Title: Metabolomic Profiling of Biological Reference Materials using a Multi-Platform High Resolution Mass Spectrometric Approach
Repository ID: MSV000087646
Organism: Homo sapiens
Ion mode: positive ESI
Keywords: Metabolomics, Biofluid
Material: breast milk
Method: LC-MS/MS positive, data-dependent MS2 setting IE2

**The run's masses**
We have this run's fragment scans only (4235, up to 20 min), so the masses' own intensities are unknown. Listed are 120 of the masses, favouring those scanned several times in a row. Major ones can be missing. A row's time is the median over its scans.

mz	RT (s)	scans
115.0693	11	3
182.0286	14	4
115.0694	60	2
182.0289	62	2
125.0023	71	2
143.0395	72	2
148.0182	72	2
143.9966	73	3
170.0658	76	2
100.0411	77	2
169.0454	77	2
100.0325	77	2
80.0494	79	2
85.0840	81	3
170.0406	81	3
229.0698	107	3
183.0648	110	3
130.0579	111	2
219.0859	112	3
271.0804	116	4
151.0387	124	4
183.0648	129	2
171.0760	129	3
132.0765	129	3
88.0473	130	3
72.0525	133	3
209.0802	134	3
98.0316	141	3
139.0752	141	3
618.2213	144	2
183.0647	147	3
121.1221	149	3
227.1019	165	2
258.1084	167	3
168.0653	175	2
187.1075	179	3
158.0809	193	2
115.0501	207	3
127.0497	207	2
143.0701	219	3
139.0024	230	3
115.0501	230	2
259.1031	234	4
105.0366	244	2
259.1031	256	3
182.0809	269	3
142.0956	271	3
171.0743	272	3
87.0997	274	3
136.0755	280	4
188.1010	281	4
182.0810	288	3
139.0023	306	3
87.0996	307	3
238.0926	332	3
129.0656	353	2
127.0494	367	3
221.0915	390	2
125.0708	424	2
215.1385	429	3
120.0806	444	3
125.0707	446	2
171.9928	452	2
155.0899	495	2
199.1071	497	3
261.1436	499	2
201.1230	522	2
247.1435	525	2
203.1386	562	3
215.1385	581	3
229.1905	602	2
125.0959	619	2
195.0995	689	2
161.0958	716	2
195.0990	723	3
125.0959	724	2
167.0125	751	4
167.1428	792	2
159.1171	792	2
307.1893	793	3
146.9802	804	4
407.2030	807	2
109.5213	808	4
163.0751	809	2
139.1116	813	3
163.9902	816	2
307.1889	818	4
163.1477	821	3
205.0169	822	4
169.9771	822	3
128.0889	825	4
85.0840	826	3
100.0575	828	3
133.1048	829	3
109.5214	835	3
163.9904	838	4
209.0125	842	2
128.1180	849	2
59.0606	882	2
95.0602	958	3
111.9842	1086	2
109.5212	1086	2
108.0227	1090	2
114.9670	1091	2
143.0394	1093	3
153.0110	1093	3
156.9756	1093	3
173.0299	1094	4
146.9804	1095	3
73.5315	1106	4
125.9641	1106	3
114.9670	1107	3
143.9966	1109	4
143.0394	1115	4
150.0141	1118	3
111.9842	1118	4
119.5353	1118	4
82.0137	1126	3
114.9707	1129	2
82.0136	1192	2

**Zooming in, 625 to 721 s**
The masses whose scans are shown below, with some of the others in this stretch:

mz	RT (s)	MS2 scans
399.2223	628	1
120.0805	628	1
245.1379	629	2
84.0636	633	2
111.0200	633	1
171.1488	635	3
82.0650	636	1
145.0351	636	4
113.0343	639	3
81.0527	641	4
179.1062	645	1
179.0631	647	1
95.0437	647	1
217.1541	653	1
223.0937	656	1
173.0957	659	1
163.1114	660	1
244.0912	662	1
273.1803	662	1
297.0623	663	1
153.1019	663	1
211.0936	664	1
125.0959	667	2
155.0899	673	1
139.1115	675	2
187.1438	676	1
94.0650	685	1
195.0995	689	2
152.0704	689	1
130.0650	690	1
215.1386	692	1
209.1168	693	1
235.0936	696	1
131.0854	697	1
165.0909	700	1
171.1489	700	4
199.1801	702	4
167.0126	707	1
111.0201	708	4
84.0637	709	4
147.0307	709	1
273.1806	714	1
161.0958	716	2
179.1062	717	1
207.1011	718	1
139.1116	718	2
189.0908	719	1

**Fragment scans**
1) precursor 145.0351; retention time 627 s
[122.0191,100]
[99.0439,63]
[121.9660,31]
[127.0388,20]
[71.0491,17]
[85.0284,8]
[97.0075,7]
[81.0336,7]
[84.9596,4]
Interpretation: By mass alone: 99.0439 C5H7O2+, 85.0284 C4H5O2+, 71.0491 C4H7O+.

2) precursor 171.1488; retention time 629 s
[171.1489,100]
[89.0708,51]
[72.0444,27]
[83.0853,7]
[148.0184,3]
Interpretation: C9H19N2O+; most likely C9H18N2O as [M+H]+. No structure assigned.
Fragment ions: 72.0444: C3H6NO+ loss of C6H13N | 83.0853: C6H11+ loss of C3H8N2O | 89.0708: C3H9N2O+ loss of C6H10 | 171.1489: precursor
Candidates for C9H18N2O [M+H]+, with the chance of each: 3-Cyclohexyl-1,1-dimethylurea, CN(C)C(=O)NC1CCCCC1 (28%) | none of these (72%)

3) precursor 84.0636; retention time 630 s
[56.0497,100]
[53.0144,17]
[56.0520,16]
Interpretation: C4H7N2+; most likely C4H6N2 as [M+H]+. No structure assigned. What was isolated is the M+1 isotope of that ion.

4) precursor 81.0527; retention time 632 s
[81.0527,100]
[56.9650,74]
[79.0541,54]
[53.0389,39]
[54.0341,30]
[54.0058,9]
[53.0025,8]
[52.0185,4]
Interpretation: Unassigned.

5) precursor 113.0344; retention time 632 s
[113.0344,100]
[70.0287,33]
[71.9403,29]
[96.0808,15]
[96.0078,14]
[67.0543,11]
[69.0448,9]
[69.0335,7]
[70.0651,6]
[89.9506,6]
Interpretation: [M+H]+ of C4H4N2O2; best candidate, uncertain: Uracil, O=c1cc[nH]c(=O)[nH]1.

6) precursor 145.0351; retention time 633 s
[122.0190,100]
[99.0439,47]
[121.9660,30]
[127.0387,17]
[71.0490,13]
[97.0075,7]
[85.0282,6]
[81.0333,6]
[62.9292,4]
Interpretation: By mass alone: 99.0439 C5H7O2+, 85.0282 C4H5O2+, 81.0333 C5H5O+, 71.0490 C4H7O+.

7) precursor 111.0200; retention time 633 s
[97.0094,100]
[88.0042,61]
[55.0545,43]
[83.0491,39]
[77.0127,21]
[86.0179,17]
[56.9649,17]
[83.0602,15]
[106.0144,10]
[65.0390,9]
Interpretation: Best ion formula, uncertain: C4H8KO+. Another ion of the same compound would help confirm this. Much of the strong signal is not assigned to this ion.

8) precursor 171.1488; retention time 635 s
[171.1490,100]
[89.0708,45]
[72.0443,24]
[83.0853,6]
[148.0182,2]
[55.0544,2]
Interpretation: C9H19N2O+; most likely C9H18N2O as [M+H]+. No structure assigned.
Fragment ions: 55.0544: C4H7+ loss of C5H12N2O | 72.0443: C3H6NO+ loss of C6H13N | 83.0853: C6H11+ loss of C3H8N2O | 89.0708: C3H9N2O+ loss of C6H10 | 171.1490: precursor
Candidates for C9H18N2O [M+H]+, with the chance of each: 3-Cyclohexyl-1,1-dimethylurea, CN(C)C(=O)NC1CCCCC1 (28%) | none of these (72%)

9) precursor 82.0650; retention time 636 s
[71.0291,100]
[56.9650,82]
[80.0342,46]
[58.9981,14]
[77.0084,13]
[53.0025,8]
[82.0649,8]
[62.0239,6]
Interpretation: The ion is C5H8N+. Another ion of the same compound would help confirm this. Much of the strong signal is not assigned to this ion.

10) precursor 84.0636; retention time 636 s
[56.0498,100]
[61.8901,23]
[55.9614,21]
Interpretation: C4H7N2+; most likely C4H6N2 as [M+H]+. No structure assigned. What was isolated is the M+1 isotope of that ion.

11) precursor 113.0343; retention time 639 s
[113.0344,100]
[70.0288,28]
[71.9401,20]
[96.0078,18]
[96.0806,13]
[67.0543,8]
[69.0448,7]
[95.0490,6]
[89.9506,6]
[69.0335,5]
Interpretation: [M+H]+ of C4H4N2O2; best candidate, uncertain: Uracil, O=c1cc[nH]c(=O)[nH]1.

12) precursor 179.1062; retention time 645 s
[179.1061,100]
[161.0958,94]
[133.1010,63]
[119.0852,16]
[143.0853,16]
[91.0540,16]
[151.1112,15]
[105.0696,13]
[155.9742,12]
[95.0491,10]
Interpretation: C11H15O2+; most likely C11H14O2 as [M+H]+. No structure assigned.
Fragment ions: 91.0540: C7H7+ loss of C4H8O2 | 95.0491: C6H7O+ loss of C5H8O | 105.0696: C8H9+ loss of C3H6O2 | 119.0852: C9H11+ loss of C2H4O2 | 133.1010: C10H13+ loss of CH2O2 | 143.0853: C11H11+ loss of 2 H2O | 151.1112: C10H15O+ loss of CO | 161.0958: C11H13O+ loss of H2O | 179.1061: precursor

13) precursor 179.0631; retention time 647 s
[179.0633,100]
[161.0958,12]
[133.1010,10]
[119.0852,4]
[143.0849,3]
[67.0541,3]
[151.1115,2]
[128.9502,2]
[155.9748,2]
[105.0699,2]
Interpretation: By mass alone: 143.0849 C11H11+, 119.0852 C9H11+, 105.0699 C8H9+, 67.0541 C5H7+.

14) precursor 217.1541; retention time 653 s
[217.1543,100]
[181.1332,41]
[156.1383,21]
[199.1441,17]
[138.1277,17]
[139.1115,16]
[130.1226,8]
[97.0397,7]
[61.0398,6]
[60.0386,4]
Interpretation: C10H21N2O3+; most likely C10H20N2O3 as [M+H]+. No structure assigned.
Fragment ions: 97.0397: C4H5N2O+ | 130.1226: C7H16NO+ loss of C3H5NO2 | 138.1277: C9H16N+ loss of CH5NO3 | 139.1115: C9H15O+ loss of CH6N2O2 | 156.1383: C9H18NO+ loss of CH3NO2 | 181.1332: C10H17N2O+ loss of 2 H2O | 199.1441: C10H19N2O2+ loss of H2O | 217.1543: precursor

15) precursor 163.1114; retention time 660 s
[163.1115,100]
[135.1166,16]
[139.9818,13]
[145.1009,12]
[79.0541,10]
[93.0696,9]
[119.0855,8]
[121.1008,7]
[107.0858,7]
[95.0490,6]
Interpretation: The ion is C11H15O+.
Fragment ions: 79.0541: C6H7+ loss of C5H8O | 93.0696: C7H9+ loss of C4H6O | 95.0490: C6H7O+ loss of C5H8 | 107.0858: C8H11+ loss of C3H4O | 119.0855: C9H11+ loss of C2H4O | 121.1008: C9H13+ loss of C2H2O | 135.1166: C10H15+ loss of CO | 145.1009: C11H13+ loss of H2O | 163.1115: precursor

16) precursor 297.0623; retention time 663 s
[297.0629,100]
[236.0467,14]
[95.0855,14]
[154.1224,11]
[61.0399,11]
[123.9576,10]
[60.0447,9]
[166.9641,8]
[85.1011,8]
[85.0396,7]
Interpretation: By mass alone: 95.0855 C7H11+, 85.1011 C6H13+, 85.0396 C3H5N2O+, 60.0447 C2H6NO+.

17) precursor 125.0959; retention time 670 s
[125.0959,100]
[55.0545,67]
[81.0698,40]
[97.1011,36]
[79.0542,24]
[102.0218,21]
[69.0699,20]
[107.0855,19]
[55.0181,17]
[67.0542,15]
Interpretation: The ion is C8H13O+.
Fragment ions: 55.0181: C3H3O+ loss of C5H10 | 55.0545: C4H7+ loss of C4H6O | 67.0542: C5H7+ loss of C3H6O | 69.0699: C5H9+ loss of C3H4O | 79.0542: C6H7+ loss of C2H6O | 81.0698: C6H9+ loss of C2H4O | 97.1011: C7H13+ loss of CO | 107.0855: C8H11+ loss of H2O | 125.0959: precursor

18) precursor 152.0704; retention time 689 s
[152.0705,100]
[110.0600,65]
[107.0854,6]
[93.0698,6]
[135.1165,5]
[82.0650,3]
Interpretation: The ion is C8H10NO2+.
Fragment ions: 82.0650: C5H8N+ loss of C3H2O2 | 93.0698: C7H9+ loss of CHNO2 | 110.0600: C6H8NO+ loss of C2H2O | 152.0705: precursor

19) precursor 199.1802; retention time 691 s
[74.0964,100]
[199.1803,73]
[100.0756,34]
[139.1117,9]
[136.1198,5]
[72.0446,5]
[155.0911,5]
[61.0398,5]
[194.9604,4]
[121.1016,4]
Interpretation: C11H23N2O+; most likely C11H22N2O as [M+H]+. No structure assigned. Likely class: Organic carbonic acids and derivatives.
Fragment ions: 72.0446: C3H6NO+ loss of C8H17N | 74.0964: C4H12N+ loss of C7H11NO | 100.0756: C5H10NO+ loss of C6H13N | 121.1016: C9H13+ | 139.1117: C9H15O+ loss of C2H8N2 | 199.1803: precursor
Candidates for C11H22N2O [M+H]+, with the chance of each: 3-cyclohexyl-1,1-diethylurea, CCN(CC)C(=O)NC1CCCCC1 (20%) | none of these (80%)

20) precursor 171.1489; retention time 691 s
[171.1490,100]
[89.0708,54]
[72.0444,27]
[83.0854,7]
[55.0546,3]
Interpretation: C9H19N2O+; most likely C9H18N2O as [M+H]+. No structure assigned.
Fragment ions: 55.0546: C4H7+ loss of C5H12N2O | 72.0444: C3H6NO+ loss of C6H13N | 83.0854: C6H11+ loss of C3H8N2O | 89.0708: C3H9N2O+ loss of C6H10 | 171.1490: precursor
Candidates for C9H18N2O [M+H]+, with the chance of each: 3-Cyclohexyl-1,1-dimethylurea, CN(C)C(=O)NC1CCCCC1 (28%) | none of these (72%)

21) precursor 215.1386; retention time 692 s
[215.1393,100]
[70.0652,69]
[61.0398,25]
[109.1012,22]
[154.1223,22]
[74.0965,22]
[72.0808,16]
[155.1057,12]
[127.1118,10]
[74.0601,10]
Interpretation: C10H19N2O3+; most likely C10H18N2O3 as [M+H]+. No structure assigned.
Fragment ions: 70.0652: C4H8N+ loss of C6H11NO3 | 72.0808: C4H10N+ loss of C6H9NO3 | 74.0601: C3H8NO+ loss of C7H11NO2 | 74.0965: C4H12N+ loss of C6H7NO3 | 109.1012: C8H13+ loss of C2H6N2O3 | 127.1118: C8H15O+ loss of C2H4N2O2 | 154.1223: C9H16NO+ loss of CH3NO2 | 155.1057: C9H15O2+ loss of CH4N2O | 215.1393: precursor
Candidates for C10H18N2O3 [M+H]+, with the chance of each: Dethiobiotin, CC1NC(=O)NC1CCCCCC(=O)O (22%) | none of these (78%)

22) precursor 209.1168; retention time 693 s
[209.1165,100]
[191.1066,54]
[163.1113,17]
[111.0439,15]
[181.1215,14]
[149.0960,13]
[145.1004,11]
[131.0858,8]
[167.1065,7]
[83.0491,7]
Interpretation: The ion is C12H17O3+.
Fragment ions: 83.0491: C5H7O+ loss of C7H10O2 | 111.0439: C6H7O2+ loss of C6H10O | 131.0858: C10H11+ loss of C2H6O3 | 145.1004: C11H13+ loss of CH2O2 + H2O | 149.0960: C10H13O+ loss of C2H4O2 | 163.1113: C11H15O+ loss of CH2O2 | 167.1065: C10H15O2+ loss of C2H2O | 181.1215: C11H17O2+ loss of CO | 191.1066: C12H15O2+ loss of H2O | 209.1165: precursor

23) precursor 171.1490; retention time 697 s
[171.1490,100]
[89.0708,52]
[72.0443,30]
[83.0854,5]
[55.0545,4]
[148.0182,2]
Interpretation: C9H19N2O+; most likely C9H18N2O as [M+H]+. No structure assigned.
Fragment ions: 55.0545: C4H7+ loss of C5H12N2O | 72.0443: C3H6NO+ loss of C6H13N | 83.0854: C6H11+ loss of C3H8N2O | 89.0708: C3H9N2O+ loss of C6H10 | 171.1490: precursor
Candidates for C9H18N2O [M+H]+, with the chance of each: 3-Cyclohexyl-1,1-dimethylurea, CN(C)C(=O)NC1CCCCC1 (28%) | none of these (72%)

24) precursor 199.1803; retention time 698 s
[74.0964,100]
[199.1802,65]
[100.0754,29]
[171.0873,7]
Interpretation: C11H23N2O+; most likely C11H22N2O as [M+H]+. No structure assigned.
Fragment ions: 74.0964: C4H12N+ loss of C7H11NO | 100.0754: C5H10NO+ loss of C6H13N | 199.1802: precursor
Candidates for C11H22N2O [M+H]+, with the chance of each: 3-cyclohexyl-1,1-diethylurea, CCN(CC)C(=O)NC1CCCCC1 (20%) | 3-(cyclopentylmethyl)-1,1-diethylurea, CCN(CC)C(=O)NCC1CCCC1 (4%) | none of these (76%)

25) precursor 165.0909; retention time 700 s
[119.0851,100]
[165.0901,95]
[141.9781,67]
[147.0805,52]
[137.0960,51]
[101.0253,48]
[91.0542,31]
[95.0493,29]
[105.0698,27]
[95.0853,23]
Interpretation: The ion is C10H13O2+.
Fragment ions: 91.0542: C7H7+ loss of C3H6O2 | 95.0493: C6H7O+ loss of C4H6O | 95.0853: C7H11+ loss of C3H2O2 | 105.0698: C8H9+ loss of C2H4O2 | 119.0851: C9H11+ loss of CH2O2 | 137.0960: C9H13O+ loss of CO | 147.0805: C10H11O+ loss of H2O | 165.0901: precursor

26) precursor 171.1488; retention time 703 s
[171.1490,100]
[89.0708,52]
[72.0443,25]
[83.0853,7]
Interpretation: C9H19N2O+; most likely C9H18N2O as [M+H]+. No structure assigned.
Fragment ions: 72.0443: C3H6NO+ loss of C6H13N | 83.0853: C6H11+ loss of C3H8N2O | 89.0708: C3H9N2O+ loss of C6H10 | 171.1490: precursor
Candidates for C9H18N2O [M+H]+, with the chance of each: 3-Cyclohexyl-1,1-dimethylurea, CN(C)C(=O)NC1CCCCC1 (28%) | none of these (72%)

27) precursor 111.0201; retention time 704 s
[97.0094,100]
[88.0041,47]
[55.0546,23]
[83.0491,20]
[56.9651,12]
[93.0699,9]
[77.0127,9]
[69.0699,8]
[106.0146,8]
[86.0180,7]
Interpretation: Best ion formula, uncertain: C4H8KO+. Another ion of the same compound would help confirm this. Much of the strong signal is not assigned to this ion.

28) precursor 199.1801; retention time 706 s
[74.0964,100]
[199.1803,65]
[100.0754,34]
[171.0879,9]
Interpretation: C11H23N2O+; most likely C11H22N2O as [M+H]+. No structure assigned. Likely class: Organic carbonic acids and derivatives.
Fragment ions: 74.0964: C4H12N+ loss of C7H11NO | 100.0754: C5H10NO+ loss of C6H13N | 199.1803: precursor
Candidates for C11H22N2O [M+H]+, with the chance of each: 3-cyclohexyl-1,1-diethylurea, CCN(CC)C(=O)NC1CCCCC1 (20%) | 3-(cyclopentylmethyl)-1,1-diethylurea, CCN(CC)C(=O)NCC1CCCC1 (4%) | none of these (76%)

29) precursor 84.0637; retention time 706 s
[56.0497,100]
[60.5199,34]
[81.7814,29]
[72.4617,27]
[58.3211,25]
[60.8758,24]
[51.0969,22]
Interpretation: Best ion formula, uncertain: C4H7N2+. What was isolated is the M+1 isotope of that ion.

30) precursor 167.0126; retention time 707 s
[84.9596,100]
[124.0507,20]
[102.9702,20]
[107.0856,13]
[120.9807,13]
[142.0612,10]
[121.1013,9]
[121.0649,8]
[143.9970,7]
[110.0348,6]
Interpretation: Likely inorganic or metal-containing ion. This scan alone may not settle the call.

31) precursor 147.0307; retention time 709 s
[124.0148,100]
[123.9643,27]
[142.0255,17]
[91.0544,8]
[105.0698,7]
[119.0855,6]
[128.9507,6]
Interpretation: No confident match or formula.

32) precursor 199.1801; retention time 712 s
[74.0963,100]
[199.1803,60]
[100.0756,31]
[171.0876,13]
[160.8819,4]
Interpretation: C11H23N2O+; most likely C11H22N2O as [M+H]+. No structure assigned. Likely class: Organic carbonic acids and derivatives.
Fragment ions: 74.0963: C4H12N+ loss of C7H11NO | 100.0756: C5H10NO+ loss of C6H13N | 199.1803: precursor
Candidates for C11H22N2O [M+H]+, with the chance of each: 3-cyclohexyl-1,1-diethylurea, CCN(CC)C(=O)NC1CCCCC1 (20%) | 3-(cyclopentylmethyl)-1,1-diethylurea, CCN(CC)C(=O)NCC1CCCC1 (4%) | none of these (76%)

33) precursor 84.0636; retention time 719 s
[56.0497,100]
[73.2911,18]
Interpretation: Best ion formula, uncertain: C4H7N2+. What was isolated is the M+1 isotope of that ion.

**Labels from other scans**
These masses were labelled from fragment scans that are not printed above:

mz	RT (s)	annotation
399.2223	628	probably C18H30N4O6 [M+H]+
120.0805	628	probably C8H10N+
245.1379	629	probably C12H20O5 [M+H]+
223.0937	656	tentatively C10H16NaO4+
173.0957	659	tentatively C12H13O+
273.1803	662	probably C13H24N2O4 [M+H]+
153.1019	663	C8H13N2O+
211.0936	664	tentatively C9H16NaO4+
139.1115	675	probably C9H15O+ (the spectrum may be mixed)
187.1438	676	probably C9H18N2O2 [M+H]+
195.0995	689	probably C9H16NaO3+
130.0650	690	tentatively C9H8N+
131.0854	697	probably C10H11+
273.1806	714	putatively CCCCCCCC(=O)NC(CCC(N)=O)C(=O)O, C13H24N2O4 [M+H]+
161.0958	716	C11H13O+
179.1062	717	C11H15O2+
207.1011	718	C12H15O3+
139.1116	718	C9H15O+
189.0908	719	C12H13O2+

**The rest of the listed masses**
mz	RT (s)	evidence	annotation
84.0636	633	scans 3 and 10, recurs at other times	perhaps an isotope peak of C4H7N2+ (perhaps background, or a peak's tail)
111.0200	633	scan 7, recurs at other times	tentatively C4H8KO+ (the spectrum may be mixed) (perhaps background, or a peak's tail)
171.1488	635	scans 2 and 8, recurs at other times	probably C9H18N2O [M+H]+ (perhaps background, or a peak's tail)
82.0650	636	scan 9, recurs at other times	probably C5H8N+ (the spectrum may be mixed) (perhaps background, or a peak's tail)
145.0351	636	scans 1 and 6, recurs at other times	unlabelled (perhaps background, or a peak's tail)
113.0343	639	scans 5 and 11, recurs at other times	tentatively Uracil, C4H4N2O2 [M+H]+ (perhaps background, or a peak's tail)
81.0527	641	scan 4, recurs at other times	unlabelled (perhaps background, or a peak's tail)
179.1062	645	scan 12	probably C11H14O2 [M+H]+
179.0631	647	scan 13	unlabelled
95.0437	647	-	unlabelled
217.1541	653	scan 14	probably C10H20N2O3 [M+H]+
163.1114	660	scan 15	C11H15O+
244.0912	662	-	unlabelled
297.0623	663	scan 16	unlabelled
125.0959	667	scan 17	C8H13O+
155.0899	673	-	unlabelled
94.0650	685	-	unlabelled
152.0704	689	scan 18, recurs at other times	C8H10NO2+ (perhaps background, or a peak's tail)
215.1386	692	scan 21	probably C10H18N2O3 [M+H]+
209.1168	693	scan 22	C12H17O3+
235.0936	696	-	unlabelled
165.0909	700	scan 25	C10H13O2+
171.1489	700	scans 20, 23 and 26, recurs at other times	probably C9H18N2O [M+H]+ (perhaps background, or a peak's tail)
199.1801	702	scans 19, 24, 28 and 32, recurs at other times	probably C11H22N2O [M+H]+ (perhaps background, or a peak's tail)
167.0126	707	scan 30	probably an inorganic or metal-containing ion
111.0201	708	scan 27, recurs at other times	tentatively C4H8KO+ (the spectrum may be mixed) (perhaps background, or a peak's tail)
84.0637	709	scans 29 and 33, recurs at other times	perhaps an isotope peak of C4H7N2+ (perhaps background, or a peak's tail)
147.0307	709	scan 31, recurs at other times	unlabelled (perhaps background, or a peak's tail)